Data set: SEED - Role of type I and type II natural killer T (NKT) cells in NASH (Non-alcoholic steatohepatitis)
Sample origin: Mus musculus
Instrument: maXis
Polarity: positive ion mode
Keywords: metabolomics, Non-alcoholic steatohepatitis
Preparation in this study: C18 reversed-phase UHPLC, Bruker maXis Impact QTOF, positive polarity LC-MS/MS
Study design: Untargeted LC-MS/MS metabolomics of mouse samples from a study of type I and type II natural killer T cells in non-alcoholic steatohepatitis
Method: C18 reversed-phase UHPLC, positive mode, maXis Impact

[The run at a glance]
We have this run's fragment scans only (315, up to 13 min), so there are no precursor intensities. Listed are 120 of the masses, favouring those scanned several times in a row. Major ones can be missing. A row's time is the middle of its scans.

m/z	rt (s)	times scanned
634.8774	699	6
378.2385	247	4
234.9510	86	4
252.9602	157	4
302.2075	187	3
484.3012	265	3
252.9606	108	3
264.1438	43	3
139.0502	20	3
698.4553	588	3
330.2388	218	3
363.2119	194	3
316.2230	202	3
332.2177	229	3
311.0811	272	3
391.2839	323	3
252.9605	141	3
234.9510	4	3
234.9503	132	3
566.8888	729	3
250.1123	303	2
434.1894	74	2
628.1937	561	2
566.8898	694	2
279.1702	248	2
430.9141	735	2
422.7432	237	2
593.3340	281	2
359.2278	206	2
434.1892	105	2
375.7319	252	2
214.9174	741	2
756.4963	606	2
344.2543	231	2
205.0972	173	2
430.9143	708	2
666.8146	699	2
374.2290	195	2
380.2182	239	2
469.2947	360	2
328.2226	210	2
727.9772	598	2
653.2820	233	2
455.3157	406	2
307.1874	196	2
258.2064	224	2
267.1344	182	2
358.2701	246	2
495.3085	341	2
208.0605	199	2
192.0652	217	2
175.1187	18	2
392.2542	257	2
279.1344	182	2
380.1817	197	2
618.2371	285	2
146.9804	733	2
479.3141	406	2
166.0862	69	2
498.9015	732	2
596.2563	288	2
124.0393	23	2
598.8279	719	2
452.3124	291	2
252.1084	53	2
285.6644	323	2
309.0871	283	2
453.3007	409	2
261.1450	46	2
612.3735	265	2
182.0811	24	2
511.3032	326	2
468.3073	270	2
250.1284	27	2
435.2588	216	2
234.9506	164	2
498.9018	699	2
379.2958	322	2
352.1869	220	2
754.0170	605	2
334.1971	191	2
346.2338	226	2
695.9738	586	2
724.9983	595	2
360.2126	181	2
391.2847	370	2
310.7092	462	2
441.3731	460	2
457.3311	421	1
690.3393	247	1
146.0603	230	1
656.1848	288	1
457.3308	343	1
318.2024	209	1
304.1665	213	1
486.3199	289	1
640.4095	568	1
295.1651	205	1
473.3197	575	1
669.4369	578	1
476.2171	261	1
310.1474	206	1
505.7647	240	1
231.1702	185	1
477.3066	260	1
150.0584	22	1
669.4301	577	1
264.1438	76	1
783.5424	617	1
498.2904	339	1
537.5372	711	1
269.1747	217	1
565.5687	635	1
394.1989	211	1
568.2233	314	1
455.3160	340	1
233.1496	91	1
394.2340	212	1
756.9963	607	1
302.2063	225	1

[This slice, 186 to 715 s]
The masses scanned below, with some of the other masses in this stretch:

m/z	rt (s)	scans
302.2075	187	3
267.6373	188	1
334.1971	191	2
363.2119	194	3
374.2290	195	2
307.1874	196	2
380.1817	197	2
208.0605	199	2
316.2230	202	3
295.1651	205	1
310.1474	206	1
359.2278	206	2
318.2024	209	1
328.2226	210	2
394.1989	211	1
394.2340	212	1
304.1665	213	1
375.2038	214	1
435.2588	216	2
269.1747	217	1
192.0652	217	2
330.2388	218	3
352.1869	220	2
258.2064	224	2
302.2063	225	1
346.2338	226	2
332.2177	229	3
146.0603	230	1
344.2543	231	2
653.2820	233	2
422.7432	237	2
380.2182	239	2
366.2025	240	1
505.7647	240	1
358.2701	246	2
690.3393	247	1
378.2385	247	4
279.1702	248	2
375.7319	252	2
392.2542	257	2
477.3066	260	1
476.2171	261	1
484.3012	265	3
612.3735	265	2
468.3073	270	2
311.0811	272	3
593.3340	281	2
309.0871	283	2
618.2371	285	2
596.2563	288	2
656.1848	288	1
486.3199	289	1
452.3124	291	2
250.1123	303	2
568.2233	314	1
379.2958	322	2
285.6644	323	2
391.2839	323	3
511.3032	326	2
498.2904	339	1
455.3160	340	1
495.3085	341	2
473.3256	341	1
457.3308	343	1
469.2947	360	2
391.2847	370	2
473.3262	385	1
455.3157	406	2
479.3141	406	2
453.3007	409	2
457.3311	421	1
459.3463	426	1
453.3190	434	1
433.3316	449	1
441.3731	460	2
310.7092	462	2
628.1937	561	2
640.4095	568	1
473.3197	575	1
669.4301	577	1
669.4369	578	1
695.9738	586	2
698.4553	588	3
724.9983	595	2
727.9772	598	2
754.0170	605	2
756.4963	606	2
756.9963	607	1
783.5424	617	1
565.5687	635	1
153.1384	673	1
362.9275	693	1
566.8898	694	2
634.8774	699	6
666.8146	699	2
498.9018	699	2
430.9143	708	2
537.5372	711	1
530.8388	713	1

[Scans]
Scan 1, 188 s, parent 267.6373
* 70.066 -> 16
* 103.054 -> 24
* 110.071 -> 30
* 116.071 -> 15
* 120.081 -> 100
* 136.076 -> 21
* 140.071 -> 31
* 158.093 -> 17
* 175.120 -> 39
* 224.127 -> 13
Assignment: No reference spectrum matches. Formula: undetermined.

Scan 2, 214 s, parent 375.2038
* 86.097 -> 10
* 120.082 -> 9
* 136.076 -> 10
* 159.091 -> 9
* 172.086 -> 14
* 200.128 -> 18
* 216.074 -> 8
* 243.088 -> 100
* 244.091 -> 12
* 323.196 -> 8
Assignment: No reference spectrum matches. Formula: undetermined. Fragments with one fitting formula: 172.086 C10H10N3+, 136.076 C8H10NO+.

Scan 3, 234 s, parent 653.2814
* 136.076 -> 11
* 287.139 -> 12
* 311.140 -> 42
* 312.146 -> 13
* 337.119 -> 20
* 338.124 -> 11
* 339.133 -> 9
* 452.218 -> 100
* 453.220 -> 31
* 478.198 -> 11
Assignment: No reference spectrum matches. Formula: undetermined. Fragments with one fitting formula: 136.076 C8H10NO+.

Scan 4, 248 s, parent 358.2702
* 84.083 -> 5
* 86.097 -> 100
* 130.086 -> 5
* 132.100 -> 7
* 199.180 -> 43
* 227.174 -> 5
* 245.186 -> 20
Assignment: Ion C18H36N3O4+, likely [M+H]+ of C18H35N3O4; structure open. Estimated probability 0.97.
Structure candidates for C18H35N3O4 [M+H]+, most likely first: 0.15 Leu-leu-leu, CC(C)CC(N)C(=O)NC(CC(C)C)C(=O)NC(CC(C)C)C(=O)O | 0.04 Ile-Ile-Ile, CCC(C)C(N)C(=O)NC(C(=O)NC(C(=O)O)C(C)CC)C(C)CC | 0.81 other
Peaks: 86.097 C5H12N+ | 130.086 C6H12NO2+ | 199.180 C11H23N2O+ | 245.186 C12H25N2O3+

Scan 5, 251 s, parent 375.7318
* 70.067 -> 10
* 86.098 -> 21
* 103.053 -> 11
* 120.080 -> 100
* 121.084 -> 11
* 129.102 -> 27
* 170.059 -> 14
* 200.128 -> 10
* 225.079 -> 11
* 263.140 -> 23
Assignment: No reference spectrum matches. Formula: undetermined.

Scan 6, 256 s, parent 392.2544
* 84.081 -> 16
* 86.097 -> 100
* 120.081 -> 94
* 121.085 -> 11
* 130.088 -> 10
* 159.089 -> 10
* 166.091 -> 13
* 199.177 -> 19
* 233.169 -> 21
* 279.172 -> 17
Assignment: Ion C21H34N3O4+, likely [M+H]+ of C21H33N3O4; structure open. Estimated probability 0.97.
Structure candidates for C21H33N3O4 [M+H]+, most likely first: 0.23 Leu-Leu-Phe, CC(C)CC(N)C(=O)NC(CC(C)C)C(=O)NC(Cc1ccccc1)C(=O)O | 0.04 Ile-Leu-Phe, CCC(C)C(N)C(=O)NC(CC(C)C)C(=O)NC(Cc1ccccc1)C(=O)O | 0.03 Leu-Ile-Phe, CCC(C)C(NC(=O)C(N)CC(C)C)C(=O)NC(Cc1ccccc1)C(=O)O | 0.70 other
Peaks: 84.081 C5H10N+ | 86.097 C5H12N+ | 120.081 C8H10N+

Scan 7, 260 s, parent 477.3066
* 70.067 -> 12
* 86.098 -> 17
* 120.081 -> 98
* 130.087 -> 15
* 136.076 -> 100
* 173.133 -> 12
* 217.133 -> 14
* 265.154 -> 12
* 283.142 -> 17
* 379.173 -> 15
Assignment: Ion C25H41N4O5+, likely [M+H]+ of C25H40N4O5; structure open. A better scan would help confirm this. Estimated probability 0.74.
Structure candidates for C25H40N4O5 [M+H]+, most likely first: 0.07 CC(C)CC(N)C(=O)NC(C(=O)NC(C(=O)NC(Cc1ccccc1)C(=O)O)C(C)C)C(C)C (in silico) | 0.03 CCC(C)C(N)C(=O)NC(C(=O)NC(C(=O)NC(Cc1ccccc1)C(=O)O)C(C)C)C(C)C (in silico) | 0.90 other
Peaks: 120.081 C8H10N+ | 130.087 C6H12NO2+ | 136.076 C8H10NO+ | 173.133 C13H17+ | 265.154 C14H21N2O3+ | 283.142 C14H21NO5+•

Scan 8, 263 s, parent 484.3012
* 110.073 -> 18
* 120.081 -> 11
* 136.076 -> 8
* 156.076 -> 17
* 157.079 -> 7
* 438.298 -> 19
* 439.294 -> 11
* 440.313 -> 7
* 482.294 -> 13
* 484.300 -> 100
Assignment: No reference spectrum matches. Formula: undetermined. Mass differences fit CO2 to 440.313. Fragments with one fitting formula: 136.076 C8H10NO+, 120.081 C8H10N+. Often a marker: 136.076 (tyrosine immonium), 120.081 (phenylalanine immonium); isomers are possible.

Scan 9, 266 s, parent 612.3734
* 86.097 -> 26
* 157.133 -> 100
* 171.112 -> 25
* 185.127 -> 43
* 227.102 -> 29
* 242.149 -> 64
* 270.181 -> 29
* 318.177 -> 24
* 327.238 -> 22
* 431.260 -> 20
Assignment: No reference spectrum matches. Formula: undetermined. Fragments with one fitting formula: 157.133 C8H17N2O+, 86.097 C5H12N+. Often a marker: 86.097 (leucine or isoleucine immonium); isomers are possible.

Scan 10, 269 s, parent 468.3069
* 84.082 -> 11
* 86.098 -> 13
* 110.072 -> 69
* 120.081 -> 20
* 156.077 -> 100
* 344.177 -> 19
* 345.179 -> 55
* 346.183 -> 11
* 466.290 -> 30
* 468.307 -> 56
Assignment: Ion C24H42N3O6+, likely [M+H]+ of C24H41N3O6; structure open. A better scan would help confirm this. Estimated probability 0.81.
Structure candidates for C24H41N3O6 [M+H]+, most likely first: 0.13 CCCCCCCCC1OOC(CCCCCCCC(=O)NC(Cc2cnc[nH]2)C(=O)O)O1 (in silico) | 0.87 other
Peaks: 110.072 C5H8N3+ | 120.081 C8H10N+ | 156.077 C6H10N3O2+ | 468.307 C24H42N3O6+ (precursor)

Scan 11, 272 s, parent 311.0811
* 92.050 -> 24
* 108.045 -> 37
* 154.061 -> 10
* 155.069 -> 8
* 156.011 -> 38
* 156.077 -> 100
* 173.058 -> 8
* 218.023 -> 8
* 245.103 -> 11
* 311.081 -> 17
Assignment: [M+H]+ of C12H14N4O4S, probably Sulfadimethoxine, COc1cc(NS(=O)(=O)c2ccc(N)cc2)nc(OC)n1. Estimated probability 0.79. Likely class: Benzene and substituted derivatives.
Structure candidates for C12H14N4O4S [M+H]+, most likely first: 0.79 Sulfadimethoxine, COc1cc(NS(=O)(=O)c2ccc(N)cc2)nc(OC)n1 | 0.09 sulphamoprine, COc1cc(OC)nc(NS(=O)(=O)c2ccc(N)cc2)n1 | 0.05 Sulfadoxine, COc1ncnc(NS(=O)(=O)c2ccc(N)cc2)c1OC | 0.07 other
Peaks: 92.050 C6H6N+ | 108.045 C6H6NO+ | 154.061 C6H8N3O2+ | 156.011 C6H6NO2S+ | 156.077 C6H10N3O2+ | 218.023 C6H8N3O4S+ | 245.103 C12H13N4O2+ | 311.081 C12H15N4O4S+ (precursor)

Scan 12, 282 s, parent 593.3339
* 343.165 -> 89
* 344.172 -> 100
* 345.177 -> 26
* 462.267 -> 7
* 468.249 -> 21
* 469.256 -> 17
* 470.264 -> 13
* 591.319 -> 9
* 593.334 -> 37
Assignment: Ion C33H45N4O6+, likely [M+H]+ of C33H44N4O6; structure open. Estimated probability 0.72.
Structure candidates for C33H44N4O6 [M+H]+, most likely first: 0.16 CCC1=C(C)C(Cc2[nH]c(C=C3N=C(CC4NC(=O)C(C)C4CC)C(C)=C3CCC(=O)O)c(CCC(=O)O)c2C)NC1=O (in silico) | 0.84 other
Peaks: 343.165 C19H23N2O4+ | 344.172 C19H24N2O4+• | 468.249 C26H34N3O5+ | 469.256 C26H35N3O5+• | 470.264 C26H36N3O5+ | 593.334 C33H45N4O6+ (precursor)

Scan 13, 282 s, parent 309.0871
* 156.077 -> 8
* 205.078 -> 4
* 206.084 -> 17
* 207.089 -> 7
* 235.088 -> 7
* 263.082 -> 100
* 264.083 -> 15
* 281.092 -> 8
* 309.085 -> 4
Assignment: [M+H]+ of C17H12N2O4, probably Flazin, O=C(O)c1cc2c([nH]c3ccccc32)c(-c2ccc(CO)o2)n1. Estimated probability 0.81.
Structure candidates for C17H12N2O4 [M+H]+, most likely first: 0.81 Flazin, O=C(O)c1cc2c([nH]c3ccccc32)c(-c2ccc(CO)o2)n1 | 0.19 other
Peaks: 206.084 C14H10N2+• | 235.088 C15H11N2O+ | 263.082 C16H11N2O2+ | 281.092 C16H13N2O3+ | 309.085 C17H13N2O4+ (precursor)

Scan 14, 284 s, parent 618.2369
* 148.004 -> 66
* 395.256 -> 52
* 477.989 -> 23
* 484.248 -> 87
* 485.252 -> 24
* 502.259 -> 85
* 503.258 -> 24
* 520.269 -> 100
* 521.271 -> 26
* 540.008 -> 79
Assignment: Ion formula probably C26H45NNaO10S2+. Estimated probability 0.69.
Structure candidates for C26H45NO10S2 [M+Na]+, most likely first: 0.20 3-Sulfocholyltaurine, CC(CCC(=O)NCCS(=O)(=O)O)C1CCC2C3C(O)CC4CC(OS(=O)(=O)O)CCC4(C)C3CC(O)C12C | 0.80 other
Peaks: 520.269 C26H43NNaO6S+

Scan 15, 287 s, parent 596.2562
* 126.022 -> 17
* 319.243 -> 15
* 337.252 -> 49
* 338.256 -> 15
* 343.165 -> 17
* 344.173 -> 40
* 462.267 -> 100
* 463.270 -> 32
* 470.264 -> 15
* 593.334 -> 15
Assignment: Composition C26H46NO10S2+; not identified further. Estimated probability 0.97.
Peaks: 126.022 C2H8NO3S+ | 319.243 C24H31+ | 337.252 C24H33O+ | 343.165 C17H29NO2S2+• | 344.173 C17H30NO2S2+

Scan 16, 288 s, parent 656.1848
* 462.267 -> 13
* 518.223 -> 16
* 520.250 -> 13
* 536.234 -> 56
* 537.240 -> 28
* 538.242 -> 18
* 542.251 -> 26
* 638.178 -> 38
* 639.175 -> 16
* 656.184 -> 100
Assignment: Best formula C28H33F2N7O5S as [M+K]+; not identified further.
Peaks: 462.267 C27H33FN5O+ | 520.250 C24H32F2N7O4+ | 536.234 C26H33F2KN7O+ | 538.242 C27H33FN7O2S+ | 542.251 C26H33FN7O5+ | 638.178 C28H31F2KN7O4S+ | 656.184 C28H33F2KN7O5S+ (precursor)

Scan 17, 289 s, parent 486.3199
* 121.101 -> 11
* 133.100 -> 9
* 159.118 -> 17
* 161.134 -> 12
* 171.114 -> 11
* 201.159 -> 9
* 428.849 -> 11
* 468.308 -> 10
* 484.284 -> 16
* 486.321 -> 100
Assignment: Ion formula probably C29H44NO5+. A better scan would help confirm this.

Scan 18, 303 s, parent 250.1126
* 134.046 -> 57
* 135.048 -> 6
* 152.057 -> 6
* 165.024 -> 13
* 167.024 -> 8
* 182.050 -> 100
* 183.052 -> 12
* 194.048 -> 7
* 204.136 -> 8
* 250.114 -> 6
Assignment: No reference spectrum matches. Tentative formulas, best first: C11H16N5S+, score 0.28. Mass differences fit C5H8 to 182.050. Fragments with one fitting formula: 134.046 C5H4N5+.

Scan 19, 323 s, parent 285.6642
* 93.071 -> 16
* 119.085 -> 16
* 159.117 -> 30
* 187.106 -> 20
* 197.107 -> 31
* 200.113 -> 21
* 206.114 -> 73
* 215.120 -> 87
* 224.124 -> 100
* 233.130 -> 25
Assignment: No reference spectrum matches. Formula: undetermined.

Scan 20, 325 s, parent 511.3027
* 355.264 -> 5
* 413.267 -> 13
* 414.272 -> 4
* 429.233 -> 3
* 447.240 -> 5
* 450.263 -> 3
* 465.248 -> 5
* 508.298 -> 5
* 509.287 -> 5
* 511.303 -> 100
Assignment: Ion formula probably C29H44NaO6+.

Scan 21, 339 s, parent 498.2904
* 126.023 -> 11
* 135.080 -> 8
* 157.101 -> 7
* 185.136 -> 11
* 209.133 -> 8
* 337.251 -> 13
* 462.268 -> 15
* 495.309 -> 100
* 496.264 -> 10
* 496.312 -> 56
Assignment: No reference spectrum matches. Formula: undetermined. Mass differences fit 2 H2O to 462.268. Fragments with one fitting formula: 157.101 C12H13+, 135.080 C9H11O+.

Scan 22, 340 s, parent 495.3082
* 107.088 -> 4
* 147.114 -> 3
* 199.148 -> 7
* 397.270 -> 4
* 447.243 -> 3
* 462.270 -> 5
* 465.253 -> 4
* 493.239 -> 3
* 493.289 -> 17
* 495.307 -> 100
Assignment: Composition C29H44NaO5+; not identified further. This ion alone may not settle the call.

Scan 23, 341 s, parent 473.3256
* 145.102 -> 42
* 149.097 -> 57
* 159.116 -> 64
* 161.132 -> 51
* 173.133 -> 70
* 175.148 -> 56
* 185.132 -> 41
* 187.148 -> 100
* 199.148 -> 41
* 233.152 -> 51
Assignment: Ion C29H45O5+, likely [M+H]+ of C29H44O5; structure open. Estimated probability 0.85.
Peaks: 159.116 C12H15+ | 161.132 C12H17+ | 173.133 C13H17+ | 175.148 C13H19+ | 185.132 C14H17+ | 187.148 C14H19+ | 199.148 C15H19+

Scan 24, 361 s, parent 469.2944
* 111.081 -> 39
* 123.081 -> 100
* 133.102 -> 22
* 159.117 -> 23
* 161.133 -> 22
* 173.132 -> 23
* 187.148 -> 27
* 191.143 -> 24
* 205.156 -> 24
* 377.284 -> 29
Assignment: Composition C29H41O5+; not identified further. Estimated probability 0.99.
Peaks: 111.081 C7H11O+ | 123.081 C8H11O+ | 133.102 C10H13+ | 159.117 C12H15+ | 161.133 C12H17+ | 173.132 C13H17+ | 187.148 C14H19+ | 191.143 C13H19O+ | 377.284 C27H37O+

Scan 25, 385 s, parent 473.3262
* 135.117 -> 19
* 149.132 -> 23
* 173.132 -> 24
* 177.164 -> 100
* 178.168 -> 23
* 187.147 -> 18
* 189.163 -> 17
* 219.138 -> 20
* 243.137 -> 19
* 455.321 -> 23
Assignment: Ion C29H45O5+, likely [M+H]+ of C29H44O5; structure open. A better scan would help confirm this. Estimated probability 0.88.
Peaks: 135.117 C10H15+ | 149.132 C11H17+ | 177.164 C13H21+ | 219.138 C14H19O2+

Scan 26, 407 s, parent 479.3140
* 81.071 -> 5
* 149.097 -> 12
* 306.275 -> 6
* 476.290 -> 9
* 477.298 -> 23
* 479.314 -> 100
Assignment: Ion formula probably C29H44NaO4+. This ion alone may not settle the call.

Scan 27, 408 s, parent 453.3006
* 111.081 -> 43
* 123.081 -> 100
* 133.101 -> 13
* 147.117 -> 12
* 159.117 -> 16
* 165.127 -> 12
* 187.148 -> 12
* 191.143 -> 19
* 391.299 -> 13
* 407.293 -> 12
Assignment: Ion C29H41O4+, likely [M+H]+ of C29H40O4; structure open. Estimated probability 0.85.
Peaks: 111.081 C7H11O+ | 123.081 C8H11O+ | 133.101 C10H13+ | 147.117 C11H15+ | 159.117 C12H15+ | 165.127 C11H17O+ | 187.148 C14H19+ | 191.143 C13H19O+ | 391.299 C28H39O+ | 407.293 C28H39O2+

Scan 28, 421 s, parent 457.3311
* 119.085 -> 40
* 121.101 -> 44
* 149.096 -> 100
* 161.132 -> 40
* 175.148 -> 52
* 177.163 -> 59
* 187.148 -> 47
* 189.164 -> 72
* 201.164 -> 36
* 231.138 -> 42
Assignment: Ion C29H45O4+, likely [M+H]+ of C29H44O4; structure open. Estimated probability 0.85.
Structure candidates for C29H44O4 [M+H]+, most likely first: 0.09 30-Norhederagenin, C=C1CCC2(C(=O)O)CCC3(C)C(=CCC4C5(C)CCC(O)C(C)(CO)C5CCC43C)C2C1 | 0.04 CC(C)=CCCC1=C2C(CC3(C)C2CC(O)C2C4(C)CCC(O)C(C)C4CCC23C)OC1=O | 0.87 other
Peaks: 119.085 C9H11+ | 121.101 C9H13+ | 149.096 C10H13O+ | 161.132 C12H17+ | 175.148 C13H19+ | 187.148 C14H19+ | 189.164 C14H21+ | 201.164 C15H21+ | 231.138 C15H19O2+

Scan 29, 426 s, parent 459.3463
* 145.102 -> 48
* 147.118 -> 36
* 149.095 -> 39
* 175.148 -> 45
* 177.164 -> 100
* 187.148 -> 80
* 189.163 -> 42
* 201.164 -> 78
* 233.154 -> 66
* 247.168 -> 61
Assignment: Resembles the [M+H]+ spectrum of ilexgeninA (CC1CCC2(C(=O)O)CCC3(C)C(=CCC4C5(C)CCC(O)C(C)(C(=O)O)C5CCC43C)C2C1(C)O, m/z 503.3367); the precursor differs by -CO2. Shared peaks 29, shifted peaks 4. Likely C29H46O4, observed as [M+H]+. The link is tentative.
Peaks: 145.102 C11H13+ | 175.148 C13H19+ | 177.164 C13H21+ | 187.148 C14H19+ | 189.163 C14H21+ | 201.164 C15H21+

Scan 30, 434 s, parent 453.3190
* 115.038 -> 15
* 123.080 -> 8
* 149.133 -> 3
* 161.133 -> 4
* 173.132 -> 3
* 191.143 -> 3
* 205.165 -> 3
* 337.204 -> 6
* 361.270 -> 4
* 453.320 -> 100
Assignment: Ion C24H46NaO6+, likely [M+Na]+ of C24H46O6; structure open. A better scan would help confirm this. Estimated probability 0.86.
Peaks: 115.038 C3H8NaO3+ | 123.080 C8H11O+ | 149.133 C11H17+ | 161.133 C12H17+ | 173.132 C13H17+ | 191.143 C13H19O+ | 453.320 C24H46NaO6+ (precursor)

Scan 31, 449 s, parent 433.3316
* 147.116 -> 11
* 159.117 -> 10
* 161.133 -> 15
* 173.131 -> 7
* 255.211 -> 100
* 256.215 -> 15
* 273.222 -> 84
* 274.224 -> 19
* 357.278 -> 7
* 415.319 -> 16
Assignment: Tentatively Barbourgenin, CC1C2C(CC3C4CCC5CC(O)CCC5(C)C4CCC32C)OC12CCC(CO)CO2 or a related isomer (C27H44O4, [M+H]+). Estimated probability 0.50.
Peaks: 159.117 C12H15+ | 161.133 C12H17+ | 255.211 C19H27+ | 273.222 C19H29O+ | 357.278 C24H37O2+

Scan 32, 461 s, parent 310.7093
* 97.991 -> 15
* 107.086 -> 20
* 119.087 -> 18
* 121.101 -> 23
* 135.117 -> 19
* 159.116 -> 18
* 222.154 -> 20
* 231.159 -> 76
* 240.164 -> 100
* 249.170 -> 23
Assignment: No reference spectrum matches. Formula: undetermined.

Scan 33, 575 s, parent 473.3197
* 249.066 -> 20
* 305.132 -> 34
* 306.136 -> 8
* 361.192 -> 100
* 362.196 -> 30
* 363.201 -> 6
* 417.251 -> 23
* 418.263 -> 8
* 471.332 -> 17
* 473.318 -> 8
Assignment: Ion formula probably C29H46O3P+. A better scan would help confirm this.

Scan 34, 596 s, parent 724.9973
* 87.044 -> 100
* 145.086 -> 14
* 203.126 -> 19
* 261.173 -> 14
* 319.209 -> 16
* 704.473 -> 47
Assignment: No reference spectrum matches. Formula: undetermined. Fragments with one fitting formula: 145.086 C7H13O3+, 87.044 C4H7O2+.

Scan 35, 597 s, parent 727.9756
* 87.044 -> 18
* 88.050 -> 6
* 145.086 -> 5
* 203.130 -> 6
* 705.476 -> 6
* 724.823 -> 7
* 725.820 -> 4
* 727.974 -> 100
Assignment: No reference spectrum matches. Formula: undetermined. Fragments with one fitting formula: 145.086 C7H13O3+, 87.044 C4H7O2+.

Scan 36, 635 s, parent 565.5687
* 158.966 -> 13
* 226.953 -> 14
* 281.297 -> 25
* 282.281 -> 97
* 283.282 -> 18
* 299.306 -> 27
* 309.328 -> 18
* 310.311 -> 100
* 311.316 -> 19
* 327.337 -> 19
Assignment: Ion formula probably C36H73N2O2+. This spectrum alone may not be enough to confirm it.

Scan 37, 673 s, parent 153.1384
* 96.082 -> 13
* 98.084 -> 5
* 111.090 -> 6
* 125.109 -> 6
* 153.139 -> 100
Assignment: Ion formula probably C9H17N2+. A better scan would help confirm this.

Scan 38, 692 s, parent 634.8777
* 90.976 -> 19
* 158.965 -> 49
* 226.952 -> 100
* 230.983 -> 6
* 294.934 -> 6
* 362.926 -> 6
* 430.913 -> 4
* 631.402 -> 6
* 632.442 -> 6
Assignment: Likely salt cluster ion. Estimated probability 0.80.

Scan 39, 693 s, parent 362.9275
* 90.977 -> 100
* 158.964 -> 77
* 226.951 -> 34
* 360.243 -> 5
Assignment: Likely salt cluster ion. Estimated probability 0.80.

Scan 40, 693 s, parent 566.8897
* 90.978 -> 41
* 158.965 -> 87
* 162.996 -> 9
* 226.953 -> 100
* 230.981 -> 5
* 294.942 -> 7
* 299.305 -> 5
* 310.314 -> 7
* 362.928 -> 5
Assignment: Likely salt cluster ion. Estimated probability 0.80.

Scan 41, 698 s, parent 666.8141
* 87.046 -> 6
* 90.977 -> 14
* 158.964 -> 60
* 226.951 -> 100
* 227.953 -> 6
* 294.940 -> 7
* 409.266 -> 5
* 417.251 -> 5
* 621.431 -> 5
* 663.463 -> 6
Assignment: Likely inorganic or metal-containing ion. Estimated probability 0.80.

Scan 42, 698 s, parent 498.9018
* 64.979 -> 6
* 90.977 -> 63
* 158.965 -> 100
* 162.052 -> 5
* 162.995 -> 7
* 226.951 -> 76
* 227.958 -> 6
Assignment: Likely salt cluster ion. Estimated probability 0.96.

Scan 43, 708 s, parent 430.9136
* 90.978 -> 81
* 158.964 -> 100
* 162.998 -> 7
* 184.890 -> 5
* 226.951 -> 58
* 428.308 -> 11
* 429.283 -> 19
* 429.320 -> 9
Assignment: Likely salt cluster ion. Estimated probability 0.84.

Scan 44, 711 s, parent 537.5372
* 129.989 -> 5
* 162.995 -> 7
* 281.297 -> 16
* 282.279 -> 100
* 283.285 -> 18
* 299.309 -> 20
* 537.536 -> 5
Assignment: Tentatively N-[2-(hexadecanoylamino)ethyl]hexadecanamide, CCCCCCCCCCCCCCCC(=O)NCCNC(=O)CCCCCCCCCCCCCCC or a related isomer (C34H68N2O2, [M+H]+). A better scan would help confirm this. Estimated probability 0.53.
Peaks: 282.279 C18H36NO+ | 537.536 C34H69N2O2+ (precursor)

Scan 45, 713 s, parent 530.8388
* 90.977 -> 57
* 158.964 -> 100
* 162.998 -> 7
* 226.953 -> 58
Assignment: Reads as salt cluster ion (C5H9O12Cl2Na7K+). Estimated probability 0.85.

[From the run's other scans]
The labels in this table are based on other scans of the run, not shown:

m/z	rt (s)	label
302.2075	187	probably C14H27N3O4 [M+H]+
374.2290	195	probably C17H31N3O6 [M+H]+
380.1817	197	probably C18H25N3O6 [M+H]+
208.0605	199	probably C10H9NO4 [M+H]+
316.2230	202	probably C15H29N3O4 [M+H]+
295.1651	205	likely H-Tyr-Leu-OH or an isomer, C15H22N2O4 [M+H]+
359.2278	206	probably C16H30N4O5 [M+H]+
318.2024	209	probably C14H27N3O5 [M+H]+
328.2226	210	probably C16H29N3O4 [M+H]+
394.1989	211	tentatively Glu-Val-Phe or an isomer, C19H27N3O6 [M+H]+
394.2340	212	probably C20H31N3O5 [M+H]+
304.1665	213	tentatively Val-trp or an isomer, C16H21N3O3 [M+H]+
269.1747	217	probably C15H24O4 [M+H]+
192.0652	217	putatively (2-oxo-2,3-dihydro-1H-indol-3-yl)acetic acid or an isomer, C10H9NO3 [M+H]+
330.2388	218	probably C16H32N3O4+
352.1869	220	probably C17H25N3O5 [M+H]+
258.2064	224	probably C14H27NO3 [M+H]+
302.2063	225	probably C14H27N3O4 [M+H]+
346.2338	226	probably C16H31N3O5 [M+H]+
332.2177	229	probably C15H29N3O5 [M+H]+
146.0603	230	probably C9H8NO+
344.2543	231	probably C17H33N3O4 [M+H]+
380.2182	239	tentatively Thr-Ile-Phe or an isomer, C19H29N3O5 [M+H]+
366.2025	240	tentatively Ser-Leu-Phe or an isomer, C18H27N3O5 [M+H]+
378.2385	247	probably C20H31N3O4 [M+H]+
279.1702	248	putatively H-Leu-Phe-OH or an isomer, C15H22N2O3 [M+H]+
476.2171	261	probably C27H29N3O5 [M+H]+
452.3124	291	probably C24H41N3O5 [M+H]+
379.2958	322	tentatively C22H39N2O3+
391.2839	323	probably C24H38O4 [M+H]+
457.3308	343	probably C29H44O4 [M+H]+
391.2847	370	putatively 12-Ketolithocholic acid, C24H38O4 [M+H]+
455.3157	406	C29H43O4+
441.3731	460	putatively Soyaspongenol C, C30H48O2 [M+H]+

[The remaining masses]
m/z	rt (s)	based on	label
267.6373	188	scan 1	no label
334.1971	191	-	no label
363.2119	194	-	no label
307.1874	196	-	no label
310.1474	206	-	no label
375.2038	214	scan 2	no label
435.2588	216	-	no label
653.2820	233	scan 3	no label
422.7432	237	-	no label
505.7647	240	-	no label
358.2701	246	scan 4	probably C18H35N3O4 [M+H]+
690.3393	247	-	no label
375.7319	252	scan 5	no label
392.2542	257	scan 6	probably C21H33N3O4 [M+H]+
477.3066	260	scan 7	probably C25H40N4O5 [M+H]+
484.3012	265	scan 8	no label
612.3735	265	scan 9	no label
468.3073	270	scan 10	probably C24H41N3O6 [M+H]+
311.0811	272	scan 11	likely Sulfadimethoxine, C12H14N4O4S [M+H]+, often an added standard
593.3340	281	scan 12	probably C33H44N4O6 [M+H]+
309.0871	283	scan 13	likely Flazin, C17H12N2O4 [M+H]+
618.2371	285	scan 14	tentatively C26H45NNaO10S2+
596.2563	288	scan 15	C26H46NO10S2+
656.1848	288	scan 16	probably C28H33F2N7O5S [M+K]+
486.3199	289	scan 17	tentatively C29H44NO5+
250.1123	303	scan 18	no label
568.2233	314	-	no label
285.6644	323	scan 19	no label
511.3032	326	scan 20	tentatively C29H44NaO6+
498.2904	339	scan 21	no label
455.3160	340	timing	probably [M+H-H2O]+ of the molecule that gives 473.3256 (C29H44O5)
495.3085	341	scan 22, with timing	probably [M+Na]+ of the molecule that gives 473.3256 (C29H44O5)
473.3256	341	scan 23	probably C29H44O5 [M+H]+
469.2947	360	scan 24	C29H41O5+
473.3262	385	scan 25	probably C29H44O5 [M+H]+
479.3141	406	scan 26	tentatively C29H44NaO4+
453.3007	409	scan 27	probably C29H40O4 [M+H]+
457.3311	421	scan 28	probably C29H44O4 [M+H]+
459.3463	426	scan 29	probably C29H46O4 [M+H]+
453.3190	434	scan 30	probably C24H46O6 [M+Na]+
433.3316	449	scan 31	tentatively Barbourgenin or an isomer, C27H44O4 [M+H]+
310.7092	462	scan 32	no label
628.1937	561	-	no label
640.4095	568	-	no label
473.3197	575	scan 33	tentatively C29H46O3P+
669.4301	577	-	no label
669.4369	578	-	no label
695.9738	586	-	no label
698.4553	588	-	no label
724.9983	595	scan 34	no label
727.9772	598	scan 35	no label
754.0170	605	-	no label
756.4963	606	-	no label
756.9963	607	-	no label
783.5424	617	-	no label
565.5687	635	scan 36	tentatively C36H73N2O2+
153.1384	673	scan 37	tentatively C9H17N2+
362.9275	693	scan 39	probably a salt cluster ion
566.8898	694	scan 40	probably a salt cluster ion
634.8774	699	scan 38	probably a salt cluster ion
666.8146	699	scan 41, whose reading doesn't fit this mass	no label
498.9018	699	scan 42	probably a salt cluster ion
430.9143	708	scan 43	probably a salt cluster ion
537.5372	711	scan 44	tentatively N-[2-(hexadecanoylamino)ethyl]hexadecanamide or an isomer, C34H68N2O2 [M+H]+, usually a lab contaminant
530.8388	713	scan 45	probably a salt cluster ion

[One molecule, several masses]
- At 341 s, 3 masses probably come from one molecule, C29H44O5: 473.3256 [M+H]+, 495.3085 [M+Na]+ and 455.3160 [M+H-H2O]+.